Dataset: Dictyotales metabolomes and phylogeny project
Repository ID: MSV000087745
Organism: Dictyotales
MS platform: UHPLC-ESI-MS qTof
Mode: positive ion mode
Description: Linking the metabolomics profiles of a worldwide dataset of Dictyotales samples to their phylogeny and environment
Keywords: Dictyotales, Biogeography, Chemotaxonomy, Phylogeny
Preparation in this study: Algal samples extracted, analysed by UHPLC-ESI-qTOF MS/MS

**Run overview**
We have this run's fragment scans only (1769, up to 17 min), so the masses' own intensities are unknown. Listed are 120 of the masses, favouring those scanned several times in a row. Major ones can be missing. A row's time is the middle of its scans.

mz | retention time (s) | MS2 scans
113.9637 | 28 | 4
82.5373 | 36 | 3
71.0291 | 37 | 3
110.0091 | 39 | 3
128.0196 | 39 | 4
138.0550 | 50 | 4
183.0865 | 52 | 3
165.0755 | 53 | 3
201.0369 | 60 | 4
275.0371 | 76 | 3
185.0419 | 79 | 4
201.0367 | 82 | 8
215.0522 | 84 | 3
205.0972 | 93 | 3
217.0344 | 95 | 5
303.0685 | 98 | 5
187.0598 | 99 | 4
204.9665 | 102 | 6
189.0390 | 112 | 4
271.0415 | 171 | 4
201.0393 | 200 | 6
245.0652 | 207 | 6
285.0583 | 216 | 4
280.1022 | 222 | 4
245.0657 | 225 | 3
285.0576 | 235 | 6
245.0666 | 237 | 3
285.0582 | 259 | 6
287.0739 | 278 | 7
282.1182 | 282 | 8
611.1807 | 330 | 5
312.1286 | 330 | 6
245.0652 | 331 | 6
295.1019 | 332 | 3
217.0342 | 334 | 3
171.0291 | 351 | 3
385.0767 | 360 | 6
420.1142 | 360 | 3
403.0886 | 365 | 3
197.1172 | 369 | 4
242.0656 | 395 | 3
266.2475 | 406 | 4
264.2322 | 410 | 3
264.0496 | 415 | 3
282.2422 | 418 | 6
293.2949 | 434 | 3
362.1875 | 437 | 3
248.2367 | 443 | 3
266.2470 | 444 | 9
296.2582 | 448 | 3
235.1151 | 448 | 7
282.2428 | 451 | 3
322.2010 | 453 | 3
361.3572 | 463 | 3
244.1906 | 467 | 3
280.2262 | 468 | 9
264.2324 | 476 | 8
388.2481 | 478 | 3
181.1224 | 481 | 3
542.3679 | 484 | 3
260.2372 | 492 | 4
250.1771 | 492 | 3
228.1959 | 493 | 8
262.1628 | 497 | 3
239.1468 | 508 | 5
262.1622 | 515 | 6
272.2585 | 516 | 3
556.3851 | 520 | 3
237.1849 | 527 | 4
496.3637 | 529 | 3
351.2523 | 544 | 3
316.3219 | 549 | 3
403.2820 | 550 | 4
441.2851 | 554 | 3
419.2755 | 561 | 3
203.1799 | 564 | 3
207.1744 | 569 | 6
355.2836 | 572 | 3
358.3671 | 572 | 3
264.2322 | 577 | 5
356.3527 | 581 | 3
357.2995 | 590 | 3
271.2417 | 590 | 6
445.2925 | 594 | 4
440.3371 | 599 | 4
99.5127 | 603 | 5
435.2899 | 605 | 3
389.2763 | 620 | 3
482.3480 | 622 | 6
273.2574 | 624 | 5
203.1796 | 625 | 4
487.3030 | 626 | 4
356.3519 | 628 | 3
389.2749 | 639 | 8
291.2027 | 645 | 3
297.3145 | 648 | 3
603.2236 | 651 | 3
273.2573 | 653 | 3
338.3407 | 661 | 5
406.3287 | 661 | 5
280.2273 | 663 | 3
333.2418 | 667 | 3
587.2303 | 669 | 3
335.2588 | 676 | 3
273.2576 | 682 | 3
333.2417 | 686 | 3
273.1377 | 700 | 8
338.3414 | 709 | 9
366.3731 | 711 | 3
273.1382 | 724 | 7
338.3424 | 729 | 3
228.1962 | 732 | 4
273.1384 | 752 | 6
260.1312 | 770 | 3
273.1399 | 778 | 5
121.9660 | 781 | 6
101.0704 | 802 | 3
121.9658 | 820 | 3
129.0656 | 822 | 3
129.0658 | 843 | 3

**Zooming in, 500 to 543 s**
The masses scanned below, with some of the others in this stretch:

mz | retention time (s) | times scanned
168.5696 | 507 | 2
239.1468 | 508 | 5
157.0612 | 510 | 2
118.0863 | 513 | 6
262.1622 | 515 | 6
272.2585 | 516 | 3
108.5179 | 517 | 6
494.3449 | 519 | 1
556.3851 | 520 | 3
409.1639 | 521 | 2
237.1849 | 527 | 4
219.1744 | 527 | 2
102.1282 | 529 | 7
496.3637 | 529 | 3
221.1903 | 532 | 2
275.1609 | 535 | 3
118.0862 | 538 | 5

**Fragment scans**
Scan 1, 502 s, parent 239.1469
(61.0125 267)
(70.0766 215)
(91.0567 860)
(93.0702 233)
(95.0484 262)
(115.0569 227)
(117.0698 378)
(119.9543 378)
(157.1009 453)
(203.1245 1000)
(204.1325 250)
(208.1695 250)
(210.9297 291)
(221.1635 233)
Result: Fragments with one fitting formula: 93.0702 C7H9+.

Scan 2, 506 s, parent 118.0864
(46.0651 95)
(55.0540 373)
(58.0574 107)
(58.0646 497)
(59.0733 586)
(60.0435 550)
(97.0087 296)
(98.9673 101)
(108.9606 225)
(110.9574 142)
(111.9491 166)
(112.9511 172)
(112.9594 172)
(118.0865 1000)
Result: Ion formula C5H12NO2+; adduct and structure open.

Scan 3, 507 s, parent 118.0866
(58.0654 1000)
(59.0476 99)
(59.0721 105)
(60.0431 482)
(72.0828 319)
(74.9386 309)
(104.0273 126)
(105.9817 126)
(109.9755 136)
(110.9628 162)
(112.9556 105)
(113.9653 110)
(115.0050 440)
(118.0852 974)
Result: Ion formula probably C5H12NO2+.

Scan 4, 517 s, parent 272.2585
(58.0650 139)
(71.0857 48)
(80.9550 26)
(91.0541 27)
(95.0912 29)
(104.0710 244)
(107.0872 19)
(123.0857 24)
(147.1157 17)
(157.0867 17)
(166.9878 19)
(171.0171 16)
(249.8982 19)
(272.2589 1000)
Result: Ion C16H34NO2+, likely [M+H]+ of C16H33NO2; structure open.
Peaks: 272.2589 = C16H34NO2+ (precursor); 147.1157 = C11H15+; 104.0710 = C4H10NO2+; 91.0541 = C7H7+; 71.0857 = C5H11+; 58.0650 = C3H8N+
Chance of each structure for C16H33NO2 [M+H]+: 2-(Dodecyldimethylammonio)acetate, CCCCCCCCCCCC[N+](C)(C)CC(=O)[O-], p=47%; dodecyl 2-(dimethylamino)acetate, CCCCCCCCCCCCOC(=O)CN(C)C, p=4%; delmopinol, CCCC(CCC)CCCC1COCCN1CCO, p=3%; none of these, p=46%

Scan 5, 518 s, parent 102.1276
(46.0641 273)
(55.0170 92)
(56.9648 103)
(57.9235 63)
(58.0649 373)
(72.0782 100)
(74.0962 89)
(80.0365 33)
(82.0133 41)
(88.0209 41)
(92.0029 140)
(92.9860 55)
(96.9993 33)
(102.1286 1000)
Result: Ion C6H16N+, likely [M+H]+ of C6H15N; structure open. Likely class: Organonitrogen compounds.
Peaks: 102.1286 = C6H16N+ (precursor); 74.0962 = C4H12N+ loss of C2H4; 58.0649 = C3H8N+ loss of C3H8; 46.0641 = C2H8N+ loss of C4H8
Chance of each structure for C6H15N [M+H]+: hexylamine, CCCCCCN, p=39%; Triethylamine, CCN(CC)CC, p=24%; N,N-dimethylbutylamine, CCCCN(C)C, p=6%; none of these, p=31%

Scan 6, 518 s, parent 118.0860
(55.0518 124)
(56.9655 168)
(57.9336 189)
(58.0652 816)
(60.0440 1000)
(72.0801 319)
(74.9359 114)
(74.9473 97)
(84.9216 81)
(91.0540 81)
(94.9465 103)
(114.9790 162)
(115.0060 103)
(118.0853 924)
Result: Ion formula C5H12NO2+; adduct and structure open.
Peaks: 118.0853 = C5H12NO2+ (precursor); 72.0801 = C4H10N+ loss of CH2O2; 60.0440 = C2H6NO+ loss of C3H6O; 58.0652 = C3H8N+ loss of C2H4O2

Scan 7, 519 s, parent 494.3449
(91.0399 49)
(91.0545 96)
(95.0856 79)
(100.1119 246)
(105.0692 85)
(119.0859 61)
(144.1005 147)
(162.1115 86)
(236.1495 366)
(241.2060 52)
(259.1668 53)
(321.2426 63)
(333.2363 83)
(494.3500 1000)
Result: Lipid: LDGTS 18:4 (C28H47NO6, [M+H]+).
Peaks: 321.2426 = C20H33O3+; 236.1495 = C10H22NO5+; 162.1115 = C7H16NO3+; 119.0859 = C9H11+; 105.0692 = C8H9+; 100.1119 = C6H14N+; 95.0856 = C7H11+; 91.0545 = C7H7+

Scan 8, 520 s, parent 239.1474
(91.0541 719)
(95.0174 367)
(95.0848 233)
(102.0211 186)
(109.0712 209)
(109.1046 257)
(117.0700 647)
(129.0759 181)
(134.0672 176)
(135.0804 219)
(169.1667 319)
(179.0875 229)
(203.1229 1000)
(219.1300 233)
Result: Fragments with one fitting formula: 135.0804 C9H11O+, 95.0848 C7H11+, 91.0541 C7H7+. Commonly read as 91.0541 (benzyl or tropylium), though other structures fit.

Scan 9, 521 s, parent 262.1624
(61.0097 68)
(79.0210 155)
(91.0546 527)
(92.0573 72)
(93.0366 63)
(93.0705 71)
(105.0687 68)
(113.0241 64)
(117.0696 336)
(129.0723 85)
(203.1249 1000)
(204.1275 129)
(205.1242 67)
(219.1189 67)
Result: Fragments with one fitting formula: 117.0696 C9H9+, 105.0687 C8H9+, 93.0705 C7H9+, 91.0546 C7H7+. Commonly read as 91.0546 (benzyl or tropylium), though other structures fit.

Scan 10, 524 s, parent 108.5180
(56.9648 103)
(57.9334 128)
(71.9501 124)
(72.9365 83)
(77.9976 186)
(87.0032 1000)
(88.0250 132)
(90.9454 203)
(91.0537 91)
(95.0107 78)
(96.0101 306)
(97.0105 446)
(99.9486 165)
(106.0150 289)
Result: No confident match or formula.

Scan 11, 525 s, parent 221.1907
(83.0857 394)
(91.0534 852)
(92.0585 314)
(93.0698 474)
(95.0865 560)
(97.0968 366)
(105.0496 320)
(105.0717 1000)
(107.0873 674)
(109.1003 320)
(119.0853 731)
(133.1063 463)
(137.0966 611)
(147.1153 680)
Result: Ion formula probably C15H25O+. Much of the strong signal is not assigned to this ion.

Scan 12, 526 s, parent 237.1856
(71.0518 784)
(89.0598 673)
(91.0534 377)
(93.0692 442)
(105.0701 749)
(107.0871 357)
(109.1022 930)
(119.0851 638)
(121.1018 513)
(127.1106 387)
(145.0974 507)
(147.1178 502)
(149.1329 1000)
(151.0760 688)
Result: Ion formula probably C15H25O2+.

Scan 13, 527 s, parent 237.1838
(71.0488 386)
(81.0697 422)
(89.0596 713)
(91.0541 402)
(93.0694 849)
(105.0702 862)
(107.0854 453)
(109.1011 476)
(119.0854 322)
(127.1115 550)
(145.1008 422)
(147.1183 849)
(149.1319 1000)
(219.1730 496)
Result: Ion formula C15H25O2+; adduct and structure open.
Peaks: 219.1730 = C15H23O+ loss of H2O; 149.1319 = C11H17+ loss of C4H8O2; 127.1115 = C8H15O+; 119.0854 = C9H11+; 109.1011 = C8H13+; 107.0854 = C8H11+; 105.0702 = C8H9+; 93.0694 = C7H9+; 91.0541 = C7H7+; 81.0697 = C6H9+; 71.0488 = C4H7O+

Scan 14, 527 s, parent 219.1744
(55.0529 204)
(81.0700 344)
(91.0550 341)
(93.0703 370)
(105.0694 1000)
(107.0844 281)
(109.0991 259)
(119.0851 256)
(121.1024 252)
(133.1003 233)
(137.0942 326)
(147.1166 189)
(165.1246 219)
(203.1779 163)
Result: Ion formula C15H23O+; adduct and structure open.
Peaks: 147.1166 = C11H15+ loss of C4H8O; 133.1003 = C10H13+ loss of C5H10O; 119.0851 = C9H11+; 107.0844 = C8H11+; 105.0694 = C8H9+; 93.0703 = C7H9+; 91.0550 = C7H7+; 81.0700 = C6H9+

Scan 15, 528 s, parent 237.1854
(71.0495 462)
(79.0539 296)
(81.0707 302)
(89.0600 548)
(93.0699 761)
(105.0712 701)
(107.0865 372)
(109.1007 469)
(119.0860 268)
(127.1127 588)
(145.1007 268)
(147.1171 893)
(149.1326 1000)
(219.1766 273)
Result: Ion formula C15H25O2+; adduct and structure open.
Peaks: 149.1326 = C11H17+ loss of C4H8O2; 147.1171 = C11H15+ loss of C4H10O2; 119.0860 = C9H11+; 109.1007 = C8H13+; 93.0699 = C7H9+; 79.0539 = C6H7+; 71.0495 = C4H7O+

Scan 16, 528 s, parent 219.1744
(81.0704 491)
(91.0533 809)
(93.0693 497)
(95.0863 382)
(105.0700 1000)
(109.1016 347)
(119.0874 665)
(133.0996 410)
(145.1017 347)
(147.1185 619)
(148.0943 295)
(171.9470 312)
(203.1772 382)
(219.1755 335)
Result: Ion formula C15H23O+; adduct and structure open. Much of the strong signal is not assigned to this ion.

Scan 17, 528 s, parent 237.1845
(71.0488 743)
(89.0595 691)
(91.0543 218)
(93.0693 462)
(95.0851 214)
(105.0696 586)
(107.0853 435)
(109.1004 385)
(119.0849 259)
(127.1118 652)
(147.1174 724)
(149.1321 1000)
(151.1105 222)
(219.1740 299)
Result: Ion formula C15H25O2+; adduct and structure open.
Peaks: 219.1740 = C15H23O+ loss of H2O; 151.1105 = C10H15O+ loss of C5H10O; 149.1321 = C11H17+ loss of C4H8O2; 147.1174 = C11H15+ loss of C4H10O2; 127.1118 = C8H15O+; 119.0849 = C9H11+; 109.1004 = C8H13+; 107.0853 = C8H11+; 105.0696 = C8H9+; 95.0851 = C7H11+; 93.0693 = C7H9+; 91.0543 = C7H7+; 71.0488 = C4H7O+

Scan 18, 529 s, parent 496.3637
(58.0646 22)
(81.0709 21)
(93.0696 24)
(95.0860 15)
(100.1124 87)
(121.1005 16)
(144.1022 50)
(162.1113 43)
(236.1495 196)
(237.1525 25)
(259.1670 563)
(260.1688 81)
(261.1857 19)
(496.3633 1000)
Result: lyso-DGTS or lyso-DGTA betaine lipid; LDGTS 18:3; C28H49NO6; [M+H]+.
Peaks: 496.3633 = C28H50NO6+ (precursor); 236.1495 = C10H22NO5+; 162.1113 = C7H16NO3+; 144.1022 = C7H14NO2+; 100.1124 = C6H14N+; 93.0696 = C7H9+

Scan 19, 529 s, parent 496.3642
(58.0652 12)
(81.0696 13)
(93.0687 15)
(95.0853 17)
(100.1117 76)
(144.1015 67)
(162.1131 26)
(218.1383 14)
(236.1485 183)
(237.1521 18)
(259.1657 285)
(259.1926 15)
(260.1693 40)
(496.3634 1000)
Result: [M+H]+ of LDGTS 18:3, C28H49NO6 (rule-based lipid annotation).
Peaks: 236.1485 = C10H22NO5+; 218.1383 = C10H20NO4+; 162.1131 = C7H16NO3+; 144.1015 = C7H14NO2+; 100.1117 = C6H14N+; 95.0853 = C7H11+; 81.0696 = C6H9+; 58.0652 = C3H8N+

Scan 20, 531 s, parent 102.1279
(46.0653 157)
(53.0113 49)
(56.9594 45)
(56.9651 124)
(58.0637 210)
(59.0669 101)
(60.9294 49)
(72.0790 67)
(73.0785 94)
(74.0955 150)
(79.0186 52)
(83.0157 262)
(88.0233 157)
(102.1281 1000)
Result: Ion C6H16N+, likely [M+H]+ of C6H15N; structure open.

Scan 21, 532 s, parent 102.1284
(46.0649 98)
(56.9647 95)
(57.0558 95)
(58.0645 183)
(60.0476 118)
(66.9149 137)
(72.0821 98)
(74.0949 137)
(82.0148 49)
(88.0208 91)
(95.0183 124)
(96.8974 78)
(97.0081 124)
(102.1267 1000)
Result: Mass differences fit C4H8 to 46.0649. Fragments with one fitting formula: 58.0645 C3H8N+, 46.0649 C2H8N+.

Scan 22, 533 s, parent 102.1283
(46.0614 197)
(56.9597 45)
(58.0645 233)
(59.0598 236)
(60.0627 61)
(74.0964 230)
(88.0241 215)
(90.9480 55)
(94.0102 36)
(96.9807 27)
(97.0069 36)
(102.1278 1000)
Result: Ion formula C6H16N+; adduct and structure open.

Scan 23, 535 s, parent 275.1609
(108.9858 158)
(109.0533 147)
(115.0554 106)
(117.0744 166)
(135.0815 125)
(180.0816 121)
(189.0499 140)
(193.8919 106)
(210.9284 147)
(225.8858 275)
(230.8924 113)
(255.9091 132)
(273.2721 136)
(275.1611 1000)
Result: No confident match or formula.

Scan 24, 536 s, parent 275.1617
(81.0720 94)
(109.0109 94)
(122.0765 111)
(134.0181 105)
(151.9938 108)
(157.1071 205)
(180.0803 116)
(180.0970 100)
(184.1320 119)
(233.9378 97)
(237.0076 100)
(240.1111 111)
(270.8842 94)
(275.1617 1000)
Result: Unknown.

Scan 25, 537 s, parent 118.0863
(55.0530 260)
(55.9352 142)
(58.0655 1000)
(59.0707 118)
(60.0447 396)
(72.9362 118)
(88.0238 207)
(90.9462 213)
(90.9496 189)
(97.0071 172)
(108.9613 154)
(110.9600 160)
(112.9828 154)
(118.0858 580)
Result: Ion formula C5H12NO2+; adduct and structure open.

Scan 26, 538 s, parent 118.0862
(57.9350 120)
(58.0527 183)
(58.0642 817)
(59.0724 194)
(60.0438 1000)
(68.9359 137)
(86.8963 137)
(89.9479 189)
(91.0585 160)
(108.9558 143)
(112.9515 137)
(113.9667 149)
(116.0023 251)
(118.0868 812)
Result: Ion formula C5H12NO2+; adduct and structure open.
Peaks: 118.0868 = C5H12NO2+ (precursor); 60.0438 = C2H6NO+ loss of C3H6O; 58.0642 = C3H8N+ loss of C2H4O2

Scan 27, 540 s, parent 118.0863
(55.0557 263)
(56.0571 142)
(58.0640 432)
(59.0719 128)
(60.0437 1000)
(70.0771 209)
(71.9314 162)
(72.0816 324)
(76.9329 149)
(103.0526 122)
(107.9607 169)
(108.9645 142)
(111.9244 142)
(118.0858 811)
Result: Ion formula probably C5H12NO2+.

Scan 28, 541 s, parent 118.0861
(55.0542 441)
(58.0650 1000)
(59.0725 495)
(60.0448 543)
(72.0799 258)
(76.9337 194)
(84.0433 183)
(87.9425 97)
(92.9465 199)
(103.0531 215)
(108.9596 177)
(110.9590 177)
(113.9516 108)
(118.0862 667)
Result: Ion formula C5H12NO2+; adduct and structure open.
Peaks: 118.0862 = C5H12NO2+ (precursor); 84.0433 = C4H6NO+; 72.0799 = C4H10N+ loss of CH2O2; 60.0448 = C2H6NO+ loss of C3H6O; 58.0650 = C3H8N+ loss of C2H4O2; 55.0542 = C4H7+ loss of CH5NO2

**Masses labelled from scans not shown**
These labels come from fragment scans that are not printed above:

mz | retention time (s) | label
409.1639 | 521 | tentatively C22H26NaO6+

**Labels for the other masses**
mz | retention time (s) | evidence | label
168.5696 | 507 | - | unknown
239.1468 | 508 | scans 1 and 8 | unknown
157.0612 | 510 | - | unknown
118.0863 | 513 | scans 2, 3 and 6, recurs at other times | probably C5H12NO2+ (perhaps background, or a peak's tail)
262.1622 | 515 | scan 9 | unknown
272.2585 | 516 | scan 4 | probably C16H33NO2 [M+H]+
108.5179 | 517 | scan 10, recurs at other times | unknown (perhaps background, or a peak's tail)
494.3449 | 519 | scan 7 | LDGTS 18:4, C28H47NO6 [M+H]+
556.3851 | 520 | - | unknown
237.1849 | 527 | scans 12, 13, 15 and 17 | tentatively C15H25O2+
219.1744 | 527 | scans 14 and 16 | C15H23O+
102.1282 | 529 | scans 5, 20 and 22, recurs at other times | probably C6H15N [M+H]+ (perhaps background, or a peak's tail)
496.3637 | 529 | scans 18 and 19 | LDGTS 18:3, C28H49NO6 [M+H]+
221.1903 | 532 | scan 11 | tentatively C15H25O+ (the spectrum may be mixed)
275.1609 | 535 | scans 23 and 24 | unknown
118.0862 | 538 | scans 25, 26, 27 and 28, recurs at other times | probably C5H12NO2+ (perhaps background, or a peak's tail)